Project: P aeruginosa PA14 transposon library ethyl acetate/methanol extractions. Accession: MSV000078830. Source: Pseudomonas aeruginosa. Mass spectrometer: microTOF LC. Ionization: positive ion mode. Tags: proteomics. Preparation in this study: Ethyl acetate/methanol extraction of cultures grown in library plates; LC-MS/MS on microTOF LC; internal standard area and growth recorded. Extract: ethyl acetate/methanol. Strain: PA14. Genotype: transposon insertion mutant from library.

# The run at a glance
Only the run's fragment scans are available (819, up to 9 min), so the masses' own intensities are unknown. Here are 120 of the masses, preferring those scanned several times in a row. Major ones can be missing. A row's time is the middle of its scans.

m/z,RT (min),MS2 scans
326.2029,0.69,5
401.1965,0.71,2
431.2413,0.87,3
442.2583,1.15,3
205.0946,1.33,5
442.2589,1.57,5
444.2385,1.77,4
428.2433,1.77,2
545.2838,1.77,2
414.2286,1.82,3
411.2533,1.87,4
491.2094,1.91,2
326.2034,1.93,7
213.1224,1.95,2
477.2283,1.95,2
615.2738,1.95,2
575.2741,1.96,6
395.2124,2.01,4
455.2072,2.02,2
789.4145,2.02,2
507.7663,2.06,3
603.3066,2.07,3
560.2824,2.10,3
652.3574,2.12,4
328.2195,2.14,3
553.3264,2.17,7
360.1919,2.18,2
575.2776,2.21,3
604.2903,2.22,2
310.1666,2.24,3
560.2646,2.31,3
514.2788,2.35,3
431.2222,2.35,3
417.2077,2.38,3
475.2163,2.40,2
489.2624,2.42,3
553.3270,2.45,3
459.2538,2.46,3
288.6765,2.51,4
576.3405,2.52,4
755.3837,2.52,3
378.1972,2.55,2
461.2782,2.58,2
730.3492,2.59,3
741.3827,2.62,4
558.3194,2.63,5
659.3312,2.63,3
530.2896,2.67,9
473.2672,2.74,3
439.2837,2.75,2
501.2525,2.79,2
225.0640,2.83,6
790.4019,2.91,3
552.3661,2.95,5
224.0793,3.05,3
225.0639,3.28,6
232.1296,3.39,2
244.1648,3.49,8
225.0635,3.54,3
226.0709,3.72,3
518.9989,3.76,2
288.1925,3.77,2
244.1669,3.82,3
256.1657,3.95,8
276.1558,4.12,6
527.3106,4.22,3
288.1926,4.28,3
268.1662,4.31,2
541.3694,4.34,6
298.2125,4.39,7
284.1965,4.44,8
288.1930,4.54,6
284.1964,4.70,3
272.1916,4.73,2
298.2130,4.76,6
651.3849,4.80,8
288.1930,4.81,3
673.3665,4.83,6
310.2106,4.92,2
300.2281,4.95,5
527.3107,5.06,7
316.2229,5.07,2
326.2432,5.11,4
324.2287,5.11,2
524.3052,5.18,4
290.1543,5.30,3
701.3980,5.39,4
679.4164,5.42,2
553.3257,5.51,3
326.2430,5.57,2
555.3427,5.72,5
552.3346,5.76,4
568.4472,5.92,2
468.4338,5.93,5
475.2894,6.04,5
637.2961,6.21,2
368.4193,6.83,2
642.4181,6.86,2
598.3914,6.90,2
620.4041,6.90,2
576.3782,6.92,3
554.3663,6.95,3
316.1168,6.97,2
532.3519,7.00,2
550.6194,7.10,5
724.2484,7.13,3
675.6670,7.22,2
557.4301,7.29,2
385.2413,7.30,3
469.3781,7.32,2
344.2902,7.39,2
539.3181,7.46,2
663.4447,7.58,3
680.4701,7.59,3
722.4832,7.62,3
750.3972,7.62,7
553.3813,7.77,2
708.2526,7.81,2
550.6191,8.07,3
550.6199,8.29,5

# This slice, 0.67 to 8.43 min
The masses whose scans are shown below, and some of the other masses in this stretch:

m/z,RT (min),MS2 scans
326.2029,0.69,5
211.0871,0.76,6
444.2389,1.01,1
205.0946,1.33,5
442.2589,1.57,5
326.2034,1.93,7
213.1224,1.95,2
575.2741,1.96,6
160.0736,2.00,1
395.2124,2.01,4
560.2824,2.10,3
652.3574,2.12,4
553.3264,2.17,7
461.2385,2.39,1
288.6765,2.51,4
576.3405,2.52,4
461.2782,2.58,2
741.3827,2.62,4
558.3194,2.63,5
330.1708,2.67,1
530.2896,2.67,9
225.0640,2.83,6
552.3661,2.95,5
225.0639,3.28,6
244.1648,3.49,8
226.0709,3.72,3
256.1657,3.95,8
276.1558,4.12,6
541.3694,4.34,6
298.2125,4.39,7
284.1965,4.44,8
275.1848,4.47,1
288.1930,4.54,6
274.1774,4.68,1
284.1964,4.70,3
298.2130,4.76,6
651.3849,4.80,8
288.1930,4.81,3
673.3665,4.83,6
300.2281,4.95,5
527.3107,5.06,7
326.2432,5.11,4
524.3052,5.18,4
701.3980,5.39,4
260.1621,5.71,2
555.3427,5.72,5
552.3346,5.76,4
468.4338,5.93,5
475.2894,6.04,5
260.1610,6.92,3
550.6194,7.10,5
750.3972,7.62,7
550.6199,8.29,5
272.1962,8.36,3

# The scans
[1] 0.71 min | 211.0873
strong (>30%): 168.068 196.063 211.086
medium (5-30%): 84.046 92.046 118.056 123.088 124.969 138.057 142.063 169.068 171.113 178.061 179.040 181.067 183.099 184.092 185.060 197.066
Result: [M+H]+ of C13H10N2O, probably Pyocyanin, C[n+]1c2ccccc2nc2c([O-])cccc21. Estimated probability 0.81. Class: Diazanaphthalenes. A better scan would help confirm this.
Peaks: 84.046 C4H6NO+ | 211.086 precursor
Possible structures for C13H10N2O [M+H]+ (probability): Pyocyanin, C[n+]1c2ccccc2nc2c([O-])cccc21, p=0.81 | other, p=0.19

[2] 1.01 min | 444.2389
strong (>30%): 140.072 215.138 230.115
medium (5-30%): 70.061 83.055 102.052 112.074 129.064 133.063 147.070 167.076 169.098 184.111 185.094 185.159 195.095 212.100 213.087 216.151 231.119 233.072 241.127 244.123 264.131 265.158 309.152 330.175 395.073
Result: Best ion formula, uncertain: C25H34NO6+. This spectrum alone may not be enough to confirm it. Estimated probability 0.62.
Peaks: 184.111 C13H14N+ | 185.094 C13H13O+ | 265.158 C19H21O+

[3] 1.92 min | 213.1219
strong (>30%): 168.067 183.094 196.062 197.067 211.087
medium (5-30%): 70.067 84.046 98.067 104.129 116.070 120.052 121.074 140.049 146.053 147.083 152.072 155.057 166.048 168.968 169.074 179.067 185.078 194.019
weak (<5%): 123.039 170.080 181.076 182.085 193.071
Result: Best ion formula, uncertain: C10H17N2O3+. Some main peaks are unassigned, so the spectrum may be mixed.

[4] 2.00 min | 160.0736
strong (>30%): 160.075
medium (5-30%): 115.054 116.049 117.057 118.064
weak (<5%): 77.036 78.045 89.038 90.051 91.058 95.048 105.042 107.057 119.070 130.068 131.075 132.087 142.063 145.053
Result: [M+H]+ of C10H9NO; a weak lead is Hydroxymethylquinoline, Cc1cc(O)c2ccccc2n1 or something close to it. Estimated probability 0.52.
Peaks: 89.038 C7H5+ loss of C3H5NO | 95.048 C6H7O+ loss of C4H3N | 115.054 C9H7+ loss of CH3NO | 116.049 C8H6N+ loss of C2H4O | 118.064 C8H8N+ loss of C2H2O | 160.075 precursor
Possible structures (probability): Hydroxymethylquinoline, Cc1cc(O)c2ccccc2n1 as [M+H]+, p=0.46 | Echinopsine, C[n+]1ccc(O)c2ccccc21 as [M+H]+, p=0.10 | 1-methyl-2-quinolinone, C[n+]1c(O)ccc2ccccc21 as [M+H]+, p=0.05 | other, p=0.39

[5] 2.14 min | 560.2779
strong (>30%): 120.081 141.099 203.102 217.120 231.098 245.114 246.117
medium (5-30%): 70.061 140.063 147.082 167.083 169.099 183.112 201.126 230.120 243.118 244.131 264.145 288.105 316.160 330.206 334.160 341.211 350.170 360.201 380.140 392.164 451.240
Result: [M+H]+ of C27H37N5O8; a weak lead is CC(N)C(=O)N1CCCC1C(=O)NC(Cc1ccccc1)C(=O)N1CCCC1C(=O)NC(CCC(=O)O)C(=O)O or something close to it. A better scan would help confirm this. Estimated probability 0.62.
Peaks: 120.081 C8H10N+ | 167.083 C8H11N2O2+ | 169.099 C8H13N2O2+ | 183.112 C9H15N2O2+ | 203.102 C8H15N2O4+ | 231.098 C9H15N2O5+ | 245.114 C10H17N2O5+ | 288.105 C12H18NO7+ | 316.160 C12H22N5O5+ | 330.206 C20H28NO3+ | 341.211 C22H29O3+ | 451.240 C23H35N2O7+

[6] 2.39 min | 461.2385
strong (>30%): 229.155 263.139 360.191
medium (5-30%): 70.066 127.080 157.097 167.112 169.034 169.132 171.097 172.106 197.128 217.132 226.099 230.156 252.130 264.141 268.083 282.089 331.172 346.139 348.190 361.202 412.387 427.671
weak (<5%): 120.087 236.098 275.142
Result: Best ion formula, uncertain: C21H34N4NaO6+. Another ion of the same compound would help confirm this. Estimated probability 0.81.
Peaks: 70.066 C4H8N+ | 167.112 C4H15N4O3+ | 226.099 C13H12N3O+ | 236.098 C9H15N3NaO3+ | 252.130 C10H19N3NaO3+ | 268.083 C12H14NO6+ | 331.172 C15H24N4NaO3+

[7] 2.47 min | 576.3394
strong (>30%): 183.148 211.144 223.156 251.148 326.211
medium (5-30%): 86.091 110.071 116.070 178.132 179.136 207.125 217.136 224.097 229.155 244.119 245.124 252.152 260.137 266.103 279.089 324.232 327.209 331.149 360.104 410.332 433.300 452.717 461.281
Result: Best ion formula, uncertain: C29H46N5O7+. Another ion of the same compound would help confirm this. Estimated probability 0.71.
Peaks: 110.071 C5H8N3+ | 116.070 C5H10NO2+ | 178.132 C10H16N3+ | 211.144 C11H19N2O2+ | 217.136 C13H17N2O+ | 224.097 C5H14N5O5+ | 229.155 C11H21N2O3+ | 245.124 C9H17N4O4+ | 331.149 C14H23N2O7+ | 360.104 C18H18NO7+ | 461.281 C24H37N4O5+

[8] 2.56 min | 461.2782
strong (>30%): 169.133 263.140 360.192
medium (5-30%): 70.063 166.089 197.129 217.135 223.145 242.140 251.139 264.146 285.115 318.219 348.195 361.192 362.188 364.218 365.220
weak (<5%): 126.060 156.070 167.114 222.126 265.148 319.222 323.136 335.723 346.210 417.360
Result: C22H38N4NaO5+; most likely C22H38N4O5 as [M+Na]+. No structure assigned. Another ion of the same compound would help confirm this. Estimated probability 0.73.
Peaks: 70.063 C4H8N+ | 217.135 C13H17N2O+ | 242.140 C12H20NO4+ | 285.115 C9H18N4NaO5+ | 364.218 C17H31N3NaO4+ loss of C5H7NO

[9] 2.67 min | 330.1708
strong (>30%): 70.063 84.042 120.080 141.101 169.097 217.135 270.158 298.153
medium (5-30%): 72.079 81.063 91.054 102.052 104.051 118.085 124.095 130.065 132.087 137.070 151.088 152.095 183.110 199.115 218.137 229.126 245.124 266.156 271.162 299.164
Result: Best ion formula, uncertain: C19H24NO4+. This spectrum alone may not be enough to confirm it. Some main peaks are unassigned, so the spectrum may be mixed.

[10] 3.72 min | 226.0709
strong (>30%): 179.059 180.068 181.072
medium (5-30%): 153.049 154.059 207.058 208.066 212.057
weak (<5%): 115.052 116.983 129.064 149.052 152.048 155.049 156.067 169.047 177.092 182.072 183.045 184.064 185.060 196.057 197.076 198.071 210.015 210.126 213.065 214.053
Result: [M+H]+ of C13H8N2O2, probably phenazine-1-carboxylic acid, O=C(O)c1cccc2nc3ccccc3nc12. The selected precursor is its M+1 isotope peak. Estimated probability 0.72.

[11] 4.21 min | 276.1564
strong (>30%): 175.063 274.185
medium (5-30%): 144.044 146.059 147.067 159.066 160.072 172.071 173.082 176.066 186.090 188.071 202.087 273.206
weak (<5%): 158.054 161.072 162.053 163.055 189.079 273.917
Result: C16H22NO3+; most likely C16H21NO3 as [M+H]+. No structure assigned. Some main peaks are unassigned, so the spectrum may be mixed.

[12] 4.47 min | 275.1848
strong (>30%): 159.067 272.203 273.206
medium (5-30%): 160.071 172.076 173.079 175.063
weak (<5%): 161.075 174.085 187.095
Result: Best ion formula, uncertain: C17H24NO2+. The selected precursor is its M+1 isotope peak.

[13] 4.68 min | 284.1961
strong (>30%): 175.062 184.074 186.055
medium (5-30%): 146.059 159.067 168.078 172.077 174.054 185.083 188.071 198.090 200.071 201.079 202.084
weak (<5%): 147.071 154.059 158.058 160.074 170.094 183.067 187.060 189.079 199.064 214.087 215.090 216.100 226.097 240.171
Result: Reads as calcium adduct ion (CaC13H30N3O+). Estimated probability 0.91.

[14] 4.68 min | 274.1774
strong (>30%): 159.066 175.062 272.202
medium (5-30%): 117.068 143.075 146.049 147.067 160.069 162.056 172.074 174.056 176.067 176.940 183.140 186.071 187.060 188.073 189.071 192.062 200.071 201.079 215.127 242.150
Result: C17H24NO2+; most likely C17H23NO2 as [M+H]+. No structure assigned.

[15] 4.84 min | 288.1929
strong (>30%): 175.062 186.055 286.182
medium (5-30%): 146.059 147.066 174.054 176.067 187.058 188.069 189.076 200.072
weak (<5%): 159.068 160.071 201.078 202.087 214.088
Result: Best ion formula, uncertain: C18H26NO2+.

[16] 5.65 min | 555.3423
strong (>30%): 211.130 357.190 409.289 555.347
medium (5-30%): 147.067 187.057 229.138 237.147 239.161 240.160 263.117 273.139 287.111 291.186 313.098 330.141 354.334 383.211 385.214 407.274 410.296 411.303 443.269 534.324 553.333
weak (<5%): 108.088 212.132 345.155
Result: Best ion formula, uncertain: C28H50NaO9+. The selected precursor is its M+2 isotope peak. Estimated probability 0.63.

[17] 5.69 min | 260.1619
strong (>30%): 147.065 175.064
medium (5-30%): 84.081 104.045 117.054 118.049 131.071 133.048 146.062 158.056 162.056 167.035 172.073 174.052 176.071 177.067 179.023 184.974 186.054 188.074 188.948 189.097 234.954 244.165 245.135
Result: [M+H]+ of C16H21NO2; probably 2-heptyl-3-hydroxy-4(1H)-Quinolone, CCCCCCCc1nc2ccccc2c(O)c1O or a near isomer. Estimated probability 0.74. Class: Quinolines and derivatives.
Peaks: 84.081 C5H10N+ | 162.056 C9H8NO2+ loss of C7H14 | 176.071 C10H10NO2+ loss of C6H12
Possible structures for C16H21NO2 [M+H]+ (probability): 2-heptyl-3-hydroxy-4(1H)-Quinolone, CCCCCCCc1nc2ccccc2c(O)c1O, p=0.45 | other, p=0.55

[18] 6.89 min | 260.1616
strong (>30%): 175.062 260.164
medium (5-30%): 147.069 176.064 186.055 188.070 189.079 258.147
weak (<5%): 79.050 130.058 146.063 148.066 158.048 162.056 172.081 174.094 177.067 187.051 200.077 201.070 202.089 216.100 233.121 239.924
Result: C16H22NO2+; most likely C16H21NO2 as [M+H]+. No structure assigned. Estimated probability 0.77.
Peaks: 162.056 C9H8NO2+ loss of C7H14 | 188.070 C11H10NO2+ loss of C5H12 | 216.100 C13H14NO2+ loss of C3H8 | 260.164 precursor
Possible structures for C16H21NO2 [M+H]+ (probability): 2-heptyl-3-hydroxy-4(1H)-Quinolone, CCCCCCCc1nc2ccccc2c(O)c1O, p=0.18 | other, p=0.82

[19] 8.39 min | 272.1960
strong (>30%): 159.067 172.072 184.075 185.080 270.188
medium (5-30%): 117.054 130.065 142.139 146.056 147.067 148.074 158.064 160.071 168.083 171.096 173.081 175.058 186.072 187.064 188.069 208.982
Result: Reads as magnesium adduct ion (MgC13H27N3Na+). A better scan would help confirm this. Estimated probability 0.71.

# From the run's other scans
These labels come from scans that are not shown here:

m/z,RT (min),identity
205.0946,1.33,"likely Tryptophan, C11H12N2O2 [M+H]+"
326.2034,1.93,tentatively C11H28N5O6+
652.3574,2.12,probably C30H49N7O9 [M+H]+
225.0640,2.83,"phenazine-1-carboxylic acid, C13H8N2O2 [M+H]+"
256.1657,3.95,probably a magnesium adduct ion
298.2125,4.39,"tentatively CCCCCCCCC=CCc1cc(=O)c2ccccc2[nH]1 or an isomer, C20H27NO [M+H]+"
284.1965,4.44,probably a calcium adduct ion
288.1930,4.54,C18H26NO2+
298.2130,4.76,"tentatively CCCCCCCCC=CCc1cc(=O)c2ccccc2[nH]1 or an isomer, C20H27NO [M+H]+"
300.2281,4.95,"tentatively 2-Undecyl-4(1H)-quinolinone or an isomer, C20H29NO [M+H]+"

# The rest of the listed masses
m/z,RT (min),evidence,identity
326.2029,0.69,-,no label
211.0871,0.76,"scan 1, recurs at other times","likely Pyocyanin, C13H10N2O [M+H]+ (perhaps background, or a peak's tail)"
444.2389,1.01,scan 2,tentatively C25H34NO6+
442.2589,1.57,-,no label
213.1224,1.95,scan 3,tentatively C10H17N2O3+ (the spectrum may be mixed)
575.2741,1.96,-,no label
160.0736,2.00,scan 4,"tentatively Hydroxymethylquinoline or an isomer, C10H9NO [M+H]+"
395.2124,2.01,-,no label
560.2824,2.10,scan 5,"tentatively CC(N)C(=O)N1CCCC1C(=O)NC(Cc1ccccc1)C(=O)N1CCCC1C(=O)NC(CCC(=O)O)C(=O)O or an isomer, C27H37N5O8 [M+H]+"
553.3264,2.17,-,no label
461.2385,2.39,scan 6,tentatively C21H34N4NaO6+
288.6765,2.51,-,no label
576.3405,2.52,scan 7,tentatively C29H46N5O7+
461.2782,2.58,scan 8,probably C22H38N4O5 [M+Na]+
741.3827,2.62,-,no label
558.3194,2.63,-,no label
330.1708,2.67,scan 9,tentatively C19H24NO4+ (the spectrum may be mixed)
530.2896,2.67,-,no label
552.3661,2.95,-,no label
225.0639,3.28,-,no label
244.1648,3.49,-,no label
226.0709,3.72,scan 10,perhaps an isotope peak of C13H9N2O2+
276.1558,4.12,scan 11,probably C16H21NO3 [M+H]+ (the spectrum may be mixed)
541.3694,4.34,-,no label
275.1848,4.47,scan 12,perhaps an isotope peak of C17H24NO2+
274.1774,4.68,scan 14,probably C17H23NO2 [M+H]+
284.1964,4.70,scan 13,probably a calcium adduct ion
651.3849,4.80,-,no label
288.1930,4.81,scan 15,tentatively C18H26NO2+
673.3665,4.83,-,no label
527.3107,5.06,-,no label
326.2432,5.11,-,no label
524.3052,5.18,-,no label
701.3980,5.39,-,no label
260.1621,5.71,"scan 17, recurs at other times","likely 2-heptyl-3-hydroxy-4(1H)-Quinolone or an isomer, C16H21NO2 [M+H]+ (perhaps background, or a peak's tail)"
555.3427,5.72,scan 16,perhaps an isotope peak of C28H50NaO9+
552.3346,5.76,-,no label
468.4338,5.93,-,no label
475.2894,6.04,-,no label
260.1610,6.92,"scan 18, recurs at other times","probably C16H21NO2 [M+H]+ (perhaps background, or a peak's tail)"
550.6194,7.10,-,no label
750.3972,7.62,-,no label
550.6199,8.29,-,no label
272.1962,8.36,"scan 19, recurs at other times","probably a magnesium adduct ion (perhaps background, or a peak's tail)"